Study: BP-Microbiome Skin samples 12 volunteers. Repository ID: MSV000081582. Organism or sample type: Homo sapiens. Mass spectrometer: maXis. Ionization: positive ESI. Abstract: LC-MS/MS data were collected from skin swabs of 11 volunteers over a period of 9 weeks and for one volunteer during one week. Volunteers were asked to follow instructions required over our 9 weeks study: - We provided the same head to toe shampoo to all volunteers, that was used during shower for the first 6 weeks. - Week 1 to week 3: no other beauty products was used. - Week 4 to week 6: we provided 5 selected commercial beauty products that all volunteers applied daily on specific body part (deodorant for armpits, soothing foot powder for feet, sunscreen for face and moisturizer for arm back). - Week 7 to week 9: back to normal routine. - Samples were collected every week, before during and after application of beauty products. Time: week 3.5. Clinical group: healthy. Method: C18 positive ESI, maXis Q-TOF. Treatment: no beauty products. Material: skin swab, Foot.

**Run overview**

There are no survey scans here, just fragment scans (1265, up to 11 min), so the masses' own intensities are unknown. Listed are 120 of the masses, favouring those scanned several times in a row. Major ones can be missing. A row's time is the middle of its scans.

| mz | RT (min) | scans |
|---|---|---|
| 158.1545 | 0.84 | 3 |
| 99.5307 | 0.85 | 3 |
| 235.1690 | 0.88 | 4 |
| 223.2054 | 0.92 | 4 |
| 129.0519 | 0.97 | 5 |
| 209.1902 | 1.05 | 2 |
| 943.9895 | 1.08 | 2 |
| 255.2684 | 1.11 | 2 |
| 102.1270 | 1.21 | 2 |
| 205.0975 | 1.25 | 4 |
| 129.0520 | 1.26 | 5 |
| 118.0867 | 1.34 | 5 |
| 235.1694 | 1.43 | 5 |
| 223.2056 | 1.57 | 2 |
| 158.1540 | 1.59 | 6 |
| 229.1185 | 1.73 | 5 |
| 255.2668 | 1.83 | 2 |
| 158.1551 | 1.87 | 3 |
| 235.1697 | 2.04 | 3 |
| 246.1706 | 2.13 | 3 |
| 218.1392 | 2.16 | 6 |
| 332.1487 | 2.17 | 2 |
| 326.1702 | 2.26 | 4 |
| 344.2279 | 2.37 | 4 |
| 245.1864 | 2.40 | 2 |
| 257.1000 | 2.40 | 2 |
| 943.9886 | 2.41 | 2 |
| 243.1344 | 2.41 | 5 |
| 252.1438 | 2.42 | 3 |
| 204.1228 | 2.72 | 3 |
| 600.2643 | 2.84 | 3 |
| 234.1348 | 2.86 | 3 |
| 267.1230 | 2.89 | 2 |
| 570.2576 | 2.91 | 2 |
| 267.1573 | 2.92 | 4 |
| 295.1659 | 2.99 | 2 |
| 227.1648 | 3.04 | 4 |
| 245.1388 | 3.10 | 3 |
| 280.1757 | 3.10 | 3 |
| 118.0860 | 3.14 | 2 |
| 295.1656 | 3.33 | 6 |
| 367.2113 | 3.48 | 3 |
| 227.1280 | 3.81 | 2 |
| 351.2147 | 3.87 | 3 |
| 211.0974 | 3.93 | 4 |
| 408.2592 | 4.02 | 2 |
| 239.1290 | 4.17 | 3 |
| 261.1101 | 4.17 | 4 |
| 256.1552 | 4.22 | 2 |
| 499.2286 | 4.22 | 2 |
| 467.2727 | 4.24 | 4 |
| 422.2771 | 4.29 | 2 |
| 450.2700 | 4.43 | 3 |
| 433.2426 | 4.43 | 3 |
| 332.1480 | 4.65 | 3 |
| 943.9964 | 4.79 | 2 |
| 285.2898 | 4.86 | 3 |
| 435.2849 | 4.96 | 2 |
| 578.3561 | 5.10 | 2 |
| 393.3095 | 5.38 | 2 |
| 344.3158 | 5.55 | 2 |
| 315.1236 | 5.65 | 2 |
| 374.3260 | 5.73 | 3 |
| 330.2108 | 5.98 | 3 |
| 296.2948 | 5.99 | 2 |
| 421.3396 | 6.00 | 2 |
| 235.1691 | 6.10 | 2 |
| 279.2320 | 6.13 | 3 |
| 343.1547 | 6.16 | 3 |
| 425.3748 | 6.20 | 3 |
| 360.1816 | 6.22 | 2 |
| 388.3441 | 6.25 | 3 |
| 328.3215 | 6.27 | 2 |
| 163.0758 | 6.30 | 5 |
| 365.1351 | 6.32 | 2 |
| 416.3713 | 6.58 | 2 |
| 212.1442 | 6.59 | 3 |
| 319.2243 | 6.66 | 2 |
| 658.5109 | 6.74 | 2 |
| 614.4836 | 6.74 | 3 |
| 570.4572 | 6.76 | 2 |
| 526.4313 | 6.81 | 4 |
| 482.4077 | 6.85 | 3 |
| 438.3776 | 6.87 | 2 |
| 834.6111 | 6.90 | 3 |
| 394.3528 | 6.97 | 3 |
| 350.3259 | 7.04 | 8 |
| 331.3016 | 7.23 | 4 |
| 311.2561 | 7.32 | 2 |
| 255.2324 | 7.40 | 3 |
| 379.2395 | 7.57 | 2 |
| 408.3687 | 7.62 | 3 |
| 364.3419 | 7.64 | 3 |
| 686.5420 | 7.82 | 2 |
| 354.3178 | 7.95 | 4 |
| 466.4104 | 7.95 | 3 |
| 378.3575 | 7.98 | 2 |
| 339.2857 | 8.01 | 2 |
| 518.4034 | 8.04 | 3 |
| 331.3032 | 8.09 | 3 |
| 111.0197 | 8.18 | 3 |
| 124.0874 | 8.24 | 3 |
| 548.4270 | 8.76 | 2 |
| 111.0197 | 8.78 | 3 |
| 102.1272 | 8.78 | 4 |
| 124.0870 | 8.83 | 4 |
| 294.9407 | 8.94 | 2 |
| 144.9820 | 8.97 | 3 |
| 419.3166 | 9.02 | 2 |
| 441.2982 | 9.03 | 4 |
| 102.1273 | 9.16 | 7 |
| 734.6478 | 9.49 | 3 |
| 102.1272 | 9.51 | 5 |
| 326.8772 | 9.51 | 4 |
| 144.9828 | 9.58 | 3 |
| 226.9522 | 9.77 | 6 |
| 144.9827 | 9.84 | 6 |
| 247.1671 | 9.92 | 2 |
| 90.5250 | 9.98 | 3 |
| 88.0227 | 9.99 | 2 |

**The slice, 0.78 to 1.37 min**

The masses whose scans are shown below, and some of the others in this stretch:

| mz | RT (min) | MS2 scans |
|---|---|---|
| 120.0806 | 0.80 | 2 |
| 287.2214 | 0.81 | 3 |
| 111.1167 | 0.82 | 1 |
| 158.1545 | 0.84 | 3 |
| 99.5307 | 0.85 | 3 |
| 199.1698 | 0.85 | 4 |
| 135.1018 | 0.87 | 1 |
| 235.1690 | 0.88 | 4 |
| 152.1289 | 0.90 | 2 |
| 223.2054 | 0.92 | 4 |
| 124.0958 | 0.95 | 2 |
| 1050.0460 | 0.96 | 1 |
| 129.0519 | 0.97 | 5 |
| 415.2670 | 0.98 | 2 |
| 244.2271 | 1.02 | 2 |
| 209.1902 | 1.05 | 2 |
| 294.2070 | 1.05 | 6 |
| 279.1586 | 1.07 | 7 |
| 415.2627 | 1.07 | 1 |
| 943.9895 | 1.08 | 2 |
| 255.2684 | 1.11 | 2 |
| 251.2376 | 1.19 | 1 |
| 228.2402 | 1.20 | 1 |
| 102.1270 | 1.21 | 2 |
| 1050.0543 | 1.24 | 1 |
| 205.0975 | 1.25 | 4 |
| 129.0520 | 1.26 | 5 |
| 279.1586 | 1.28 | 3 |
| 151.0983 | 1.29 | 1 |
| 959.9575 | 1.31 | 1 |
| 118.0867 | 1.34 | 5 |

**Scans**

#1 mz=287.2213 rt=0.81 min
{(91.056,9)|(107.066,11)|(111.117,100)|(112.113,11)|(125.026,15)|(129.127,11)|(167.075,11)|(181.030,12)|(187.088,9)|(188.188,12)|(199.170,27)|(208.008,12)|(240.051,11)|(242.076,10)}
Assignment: Ion formula probably C16H31O4+.
Ranked candidates for C16H30O4 [M+H]+:
- 2,2,4-Trimethyl-1,3-pentadienol diisobutyrate, CC(C)C(=O)OCC(C)(C)C(OC(=O)C(C)C)C(C)C: 24%
- 2,4,4-trimethylpentane-1,3-diyl bis(2-methylpropanoate), CC(C)C(=O)OCC(C)C(OC(=O)C(C)C)C(C)(C)C: 12%
- not listed: 64%
Peak assignments:
- 111.117 C8H15+
- 129.127 C8H17O+
- 199.170 C12H23O2+ loss of C4H8O2

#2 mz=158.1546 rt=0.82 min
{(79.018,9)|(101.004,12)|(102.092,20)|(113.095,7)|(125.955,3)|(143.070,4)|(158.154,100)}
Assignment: Ion formula probably C9H20NO+.

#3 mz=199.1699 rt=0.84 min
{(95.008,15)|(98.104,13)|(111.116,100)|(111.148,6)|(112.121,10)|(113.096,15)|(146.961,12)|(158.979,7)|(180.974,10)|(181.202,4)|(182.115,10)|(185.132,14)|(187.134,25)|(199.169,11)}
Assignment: C12H23O2+; most likely C12H22O2 as [M+H]+. No structure assigned.
Peak assignments:
- 111.116 C8H15+ loss of C4H8O2
- 113.096 C7H13O+ loss of C5H10O
- 199.169 C12H23O2+ (precursor)

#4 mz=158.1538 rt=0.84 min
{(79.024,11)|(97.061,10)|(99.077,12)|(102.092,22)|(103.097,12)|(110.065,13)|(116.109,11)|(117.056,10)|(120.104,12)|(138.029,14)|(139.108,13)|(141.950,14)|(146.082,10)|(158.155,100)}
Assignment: Ion formula probably C9H20NO+.

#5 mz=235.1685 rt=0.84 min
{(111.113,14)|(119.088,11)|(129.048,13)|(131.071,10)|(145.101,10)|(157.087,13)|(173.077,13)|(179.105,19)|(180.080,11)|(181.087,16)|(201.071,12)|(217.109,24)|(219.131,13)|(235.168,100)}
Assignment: Mass differences fit C4H8 to 179.105. By mass alone: 145.101 C11H13+.

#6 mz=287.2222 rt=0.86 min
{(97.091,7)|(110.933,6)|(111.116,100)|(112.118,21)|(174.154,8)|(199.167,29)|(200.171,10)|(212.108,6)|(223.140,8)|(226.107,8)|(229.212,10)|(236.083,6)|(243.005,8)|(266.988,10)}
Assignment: Ion formula probably C16H31O4+.
Ranked candidates for C16H30O4 [M+H]+:
- 2,2,4-Trimethyl-1,3-pentadienol diisobutyrate, CC(C)C(=O)OCC(C)(C)C(OC(=O)C(C)C)C(C)C: 30%
- 2,4,4-trimethylpentane-1,3-diyl bis(2-methylpropanoate), CC(C)C(=O)OCC(C)C(OC(=O)C(C)C)C(C)(C)C: 6%
- not listed: 64%
Peak assignments:
- 111.116 C8H15+
- 199.167 C12H23O2+ loss of C4H8O2

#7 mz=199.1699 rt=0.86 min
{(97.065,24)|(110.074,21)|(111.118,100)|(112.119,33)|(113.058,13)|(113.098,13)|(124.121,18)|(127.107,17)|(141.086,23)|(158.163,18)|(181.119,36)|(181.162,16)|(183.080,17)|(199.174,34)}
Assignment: C12H23O2+; most likely C12H22O2 as [M+H]+. No structure assigned.

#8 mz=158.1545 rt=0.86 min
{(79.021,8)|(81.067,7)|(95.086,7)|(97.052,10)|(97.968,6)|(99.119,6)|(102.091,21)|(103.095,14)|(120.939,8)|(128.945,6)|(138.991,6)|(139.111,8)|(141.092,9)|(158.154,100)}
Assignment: Mass differences fit C4H8 to 102.091.

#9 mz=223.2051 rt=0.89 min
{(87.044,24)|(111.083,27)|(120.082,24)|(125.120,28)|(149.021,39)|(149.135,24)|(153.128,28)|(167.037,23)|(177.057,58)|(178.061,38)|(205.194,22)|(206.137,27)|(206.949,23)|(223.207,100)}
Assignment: Mass differences fit H2O to 205.194. By mass alone: 153.128 C10H17O+.

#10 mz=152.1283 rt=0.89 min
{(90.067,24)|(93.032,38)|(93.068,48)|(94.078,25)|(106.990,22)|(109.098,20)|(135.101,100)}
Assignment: Ion formula probably C6H18NO3+. A better scan would help confirm this.

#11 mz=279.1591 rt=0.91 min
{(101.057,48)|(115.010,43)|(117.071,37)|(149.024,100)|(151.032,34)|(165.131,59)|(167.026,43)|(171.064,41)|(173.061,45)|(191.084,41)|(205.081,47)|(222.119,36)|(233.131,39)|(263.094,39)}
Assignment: Ion formula probably C16H23O4+. Some main peaks are unassigned, so the spectrum may be mixed.

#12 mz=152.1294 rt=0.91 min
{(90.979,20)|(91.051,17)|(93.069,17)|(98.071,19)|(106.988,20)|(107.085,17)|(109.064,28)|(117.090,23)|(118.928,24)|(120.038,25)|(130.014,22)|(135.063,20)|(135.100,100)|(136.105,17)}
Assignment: Ion formula probably C6H18NO3+. A better scan would help confirm this. Some main peaks are unassigned, so the spectrum may be mixed.

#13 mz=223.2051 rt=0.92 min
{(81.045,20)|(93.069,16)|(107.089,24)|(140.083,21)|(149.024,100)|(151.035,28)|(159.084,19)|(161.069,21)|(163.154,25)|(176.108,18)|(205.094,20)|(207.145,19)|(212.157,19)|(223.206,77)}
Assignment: Ion formula probably C15H27O+. A better scan would help confirm this. Some main peaks are unassigned, so the spectrum may be mixed.

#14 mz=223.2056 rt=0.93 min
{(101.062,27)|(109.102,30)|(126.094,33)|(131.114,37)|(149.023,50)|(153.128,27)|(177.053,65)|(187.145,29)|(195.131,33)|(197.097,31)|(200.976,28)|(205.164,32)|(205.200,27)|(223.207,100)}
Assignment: Ion formula probably C15H27O+. Some main peaks are unassigned, so the spectrum may be mixed.

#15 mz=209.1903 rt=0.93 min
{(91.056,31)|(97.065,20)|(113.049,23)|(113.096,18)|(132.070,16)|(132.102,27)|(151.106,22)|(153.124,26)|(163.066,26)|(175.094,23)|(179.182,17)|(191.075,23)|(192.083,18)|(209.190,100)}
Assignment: Ion formula probably C14H25O+. The call may need more than this one scan. Some main peaks are unassigned, so the spectrum may be mixed.

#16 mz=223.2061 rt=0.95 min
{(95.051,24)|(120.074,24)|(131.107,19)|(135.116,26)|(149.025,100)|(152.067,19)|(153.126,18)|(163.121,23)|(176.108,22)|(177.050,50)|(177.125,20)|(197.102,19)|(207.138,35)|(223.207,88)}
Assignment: Ion formula probably C15H27O+. A better scan would help confirm this. Some main peaks are unassigned, so the spectrum may be mixed.

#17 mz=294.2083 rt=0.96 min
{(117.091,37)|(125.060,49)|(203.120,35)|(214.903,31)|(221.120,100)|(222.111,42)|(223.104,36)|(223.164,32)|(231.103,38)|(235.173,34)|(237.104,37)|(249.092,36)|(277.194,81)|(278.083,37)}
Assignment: Ion formula probably C17H28NO3+. A better scan would help confirm this. Some main peaks are unassigned, so the spectrum may be mixed.

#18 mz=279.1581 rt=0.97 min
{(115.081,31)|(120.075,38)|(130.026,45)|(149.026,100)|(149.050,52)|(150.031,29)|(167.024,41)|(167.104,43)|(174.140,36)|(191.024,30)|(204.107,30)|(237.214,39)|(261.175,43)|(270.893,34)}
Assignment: Ion formula probably C16H23O4+. A better scan would help confirm this. Some main peaks are unassigned, so the spectrum may be mixed.

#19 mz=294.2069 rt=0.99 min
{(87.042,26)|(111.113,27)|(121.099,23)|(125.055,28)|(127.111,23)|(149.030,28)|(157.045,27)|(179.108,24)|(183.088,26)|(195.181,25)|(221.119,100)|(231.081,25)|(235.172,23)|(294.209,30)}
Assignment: Ion formula probably C17H28NO3+. Some main peaks are unassigned, so the spectrum may be mixed.

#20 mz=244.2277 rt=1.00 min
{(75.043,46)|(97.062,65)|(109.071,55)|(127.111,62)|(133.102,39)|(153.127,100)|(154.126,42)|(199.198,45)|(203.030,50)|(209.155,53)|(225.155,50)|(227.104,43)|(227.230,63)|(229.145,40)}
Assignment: Ion formula probably C14H30NO2+. Some main peaks are unassigned, so the spectrum may be mixed.

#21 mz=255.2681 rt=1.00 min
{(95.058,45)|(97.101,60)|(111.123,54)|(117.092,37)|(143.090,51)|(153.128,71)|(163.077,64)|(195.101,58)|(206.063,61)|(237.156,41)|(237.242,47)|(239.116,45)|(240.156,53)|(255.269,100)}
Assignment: By mass alone: 97.101 C7H13+.

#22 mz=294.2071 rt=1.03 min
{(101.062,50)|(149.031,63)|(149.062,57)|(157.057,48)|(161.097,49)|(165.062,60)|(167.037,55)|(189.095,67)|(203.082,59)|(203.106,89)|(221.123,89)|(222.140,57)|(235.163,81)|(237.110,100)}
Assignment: Ion formula probably C17H28NO3+. Some main peaks are unassigned, so the spectrum may be mixed.

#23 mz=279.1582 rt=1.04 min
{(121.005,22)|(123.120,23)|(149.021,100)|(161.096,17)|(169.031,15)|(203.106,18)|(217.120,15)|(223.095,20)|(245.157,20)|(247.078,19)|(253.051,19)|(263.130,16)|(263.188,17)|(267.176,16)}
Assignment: C16H23O4+; most likely C16H22O4 as [M+H]+. No structure assigned. Some main peaks are unassigned, so the spectrum may be mixed.

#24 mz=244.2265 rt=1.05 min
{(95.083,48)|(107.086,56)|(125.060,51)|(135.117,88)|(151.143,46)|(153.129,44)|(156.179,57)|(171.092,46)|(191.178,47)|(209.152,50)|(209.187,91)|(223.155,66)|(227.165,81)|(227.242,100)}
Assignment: Unknown.

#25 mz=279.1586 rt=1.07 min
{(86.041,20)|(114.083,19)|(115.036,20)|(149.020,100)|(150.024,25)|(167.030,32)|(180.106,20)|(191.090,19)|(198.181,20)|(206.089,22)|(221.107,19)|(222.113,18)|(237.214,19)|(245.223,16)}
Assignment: C16H23O4+; most likely C16H22O4 as [M+H]+. No structure assigned. Some main peaks are unassigned, so the spectrum may be mixed.

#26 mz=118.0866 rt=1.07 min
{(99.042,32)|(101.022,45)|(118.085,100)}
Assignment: Ion formula probably C5H12NO2+.

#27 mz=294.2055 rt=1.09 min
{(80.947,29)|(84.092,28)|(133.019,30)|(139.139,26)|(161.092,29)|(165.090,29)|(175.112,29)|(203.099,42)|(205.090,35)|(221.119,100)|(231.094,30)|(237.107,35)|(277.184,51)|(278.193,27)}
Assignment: Ion formula probably C17H28NO3+. Some main peaks are unassigned, so the spectrum may be mixed.

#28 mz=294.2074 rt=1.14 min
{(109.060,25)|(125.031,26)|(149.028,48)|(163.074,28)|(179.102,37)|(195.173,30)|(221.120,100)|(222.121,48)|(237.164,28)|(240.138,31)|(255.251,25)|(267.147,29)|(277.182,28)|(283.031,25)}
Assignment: Ion formula probably C17H28NO3+. A better scan would help confirm this. Some main peaks are unassigned, so the spectrum may be mixed.

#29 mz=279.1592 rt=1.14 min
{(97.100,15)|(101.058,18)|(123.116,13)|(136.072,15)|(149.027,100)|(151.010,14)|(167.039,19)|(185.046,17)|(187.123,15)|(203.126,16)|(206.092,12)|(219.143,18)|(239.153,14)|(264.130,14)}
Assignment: C16H23O4+; most likely C16H22O4 as [M+H]+. No structure assigned. Some main peaks are unassigned, so the spectrum may be mixed.

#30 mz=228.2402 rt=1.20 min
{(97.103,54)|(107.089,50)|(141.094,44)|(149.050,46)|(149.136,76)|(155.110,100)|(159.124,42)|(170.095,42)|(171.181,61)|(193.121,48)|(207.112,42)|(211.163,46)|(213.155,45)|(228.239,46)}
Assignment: Unknown.

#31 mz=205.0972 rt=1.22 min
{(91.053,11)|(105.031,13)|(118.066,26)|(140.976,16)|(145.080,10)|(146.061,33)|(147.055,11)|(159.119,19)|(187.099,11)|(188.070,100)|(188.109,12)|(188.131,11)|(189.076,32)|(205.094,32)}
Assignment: C11H13N2O2+; most likely C11H12N2O2 as [M+H]+. No structure assigned.
Ranked candidates for C11H12N2O2 [M+H]+:
- 2-(1H-indol-3-ylmethylamino)acetic acid, O=C(O)CNCc1c[nH]c2ccccc12: 9%
- Tryptophan, NC(Cc1c[nH]c2ccccc12)C(=O)O: 7%
- not listed: 84%
Peak assignments:
- 118.066 C8H8N+ loss of C3H5NO2
- 146.061 C9H8NO+ loss of C2H5NO
- 147.055 C8H7N2O+ loss of C3H6O
- 188.070 C11H10NO2+ loss of NH3

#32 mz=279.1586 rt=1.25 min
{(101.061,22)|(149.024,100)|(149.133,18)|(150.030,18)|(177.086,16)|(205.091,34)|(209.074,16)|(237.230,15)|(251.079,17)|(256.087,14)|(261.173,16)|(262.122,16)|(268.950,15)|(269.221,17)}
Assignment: [M+H]+ of C16H22O4; a weak lead is Dibutyl phthalate, CCCCOC(=O)c1ccccc1C(=O)OCCCC or something close to it. Some main peaks are unassigned, so the spectrum may be mixed.

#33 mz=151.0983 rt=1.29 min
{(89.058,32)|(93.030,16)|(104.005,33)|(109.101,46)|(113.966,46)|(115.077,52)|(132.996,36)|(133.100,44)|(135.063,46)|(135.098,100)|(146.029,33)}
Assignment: Mass differences fit 2 H2O to 115.077.

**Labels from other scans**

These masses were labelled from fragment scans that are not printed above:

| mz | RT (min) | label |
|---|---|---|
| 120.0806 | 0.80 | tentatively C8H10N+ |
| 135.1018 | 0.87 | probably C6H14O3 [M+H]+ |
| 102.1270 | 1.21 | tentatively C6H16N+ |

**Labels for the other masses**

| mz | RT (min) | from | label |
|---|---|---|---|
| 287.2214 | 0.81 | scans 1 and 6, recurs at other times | tentatively C16H31O4+ (perhaps background, or a peak's tail) |
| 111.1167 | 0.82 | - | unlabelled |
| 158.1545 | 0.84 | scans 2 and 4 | tentatively C9H20NO+ |
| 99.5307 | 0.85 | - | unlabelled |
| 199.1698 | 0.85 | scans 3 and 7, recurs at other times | probably C12H22O2 [M+H]+ (perhaps background, or a peak's tail) |
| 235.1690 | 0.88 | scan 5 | unlabelled |
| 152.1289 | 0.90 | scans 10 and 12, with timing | probably [M+NH4]+ of the molecule that gives 135.1018 (C6H14O3) |
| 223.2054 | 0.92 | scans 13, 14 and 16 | tentatively C15H27O+ (the spectrum may be mixed) |
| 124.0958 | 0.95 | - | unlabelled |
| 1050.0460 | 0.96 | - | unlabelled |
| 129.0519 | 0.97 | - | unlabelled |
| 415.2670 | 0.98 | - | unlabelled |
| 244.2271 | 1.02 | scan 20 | tentatively C14H30NO2+ (the spectrum may be mixed) |
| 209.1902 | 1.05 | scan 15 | tentatively C14H25O+ (the spectrum may be mixed) |
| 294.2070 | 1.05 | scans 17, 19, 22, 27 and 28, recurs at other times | tentatively C17H28NO3+ (the spectrum may be mixed) (perhaps background, or a peak's tail) |
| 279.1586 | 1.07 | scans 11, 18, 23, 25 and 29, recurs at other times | probably C16H22O4 [M+H]+ (the spectrum may be mixed) (perhaps background, or a peak's tail) |
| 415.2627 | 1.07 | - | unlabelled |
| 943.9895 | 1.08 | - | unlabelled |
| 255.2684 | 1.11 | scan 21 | unlabelled |
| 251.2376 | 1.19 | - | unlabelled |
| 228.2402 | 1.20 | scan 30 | unlabelled |
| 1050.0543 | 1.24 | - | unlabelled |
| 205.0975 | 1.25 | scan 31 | probably C11H12N2O2 [M+H]+ |
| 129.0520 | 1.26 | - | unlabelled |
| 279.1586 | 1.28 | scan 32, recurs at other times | tentatively Dibutyl phthalate or an isomer, C16H22O4 [M+H]+ (the spectrum may be mixed), usually a lab contaminant (perhaps background, or a peak's tail) |
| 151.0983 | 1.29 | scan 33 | unlabelled |
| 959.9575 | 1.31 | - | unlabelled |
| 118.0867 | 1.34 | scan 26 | tentatively C5H12NO2+ |

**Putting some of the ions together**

- At 0.87 min, 2 masses probably come from one molecule, C6H14O3: 135.1018 [M+H]+ and 152.1289 [M+NH4]+.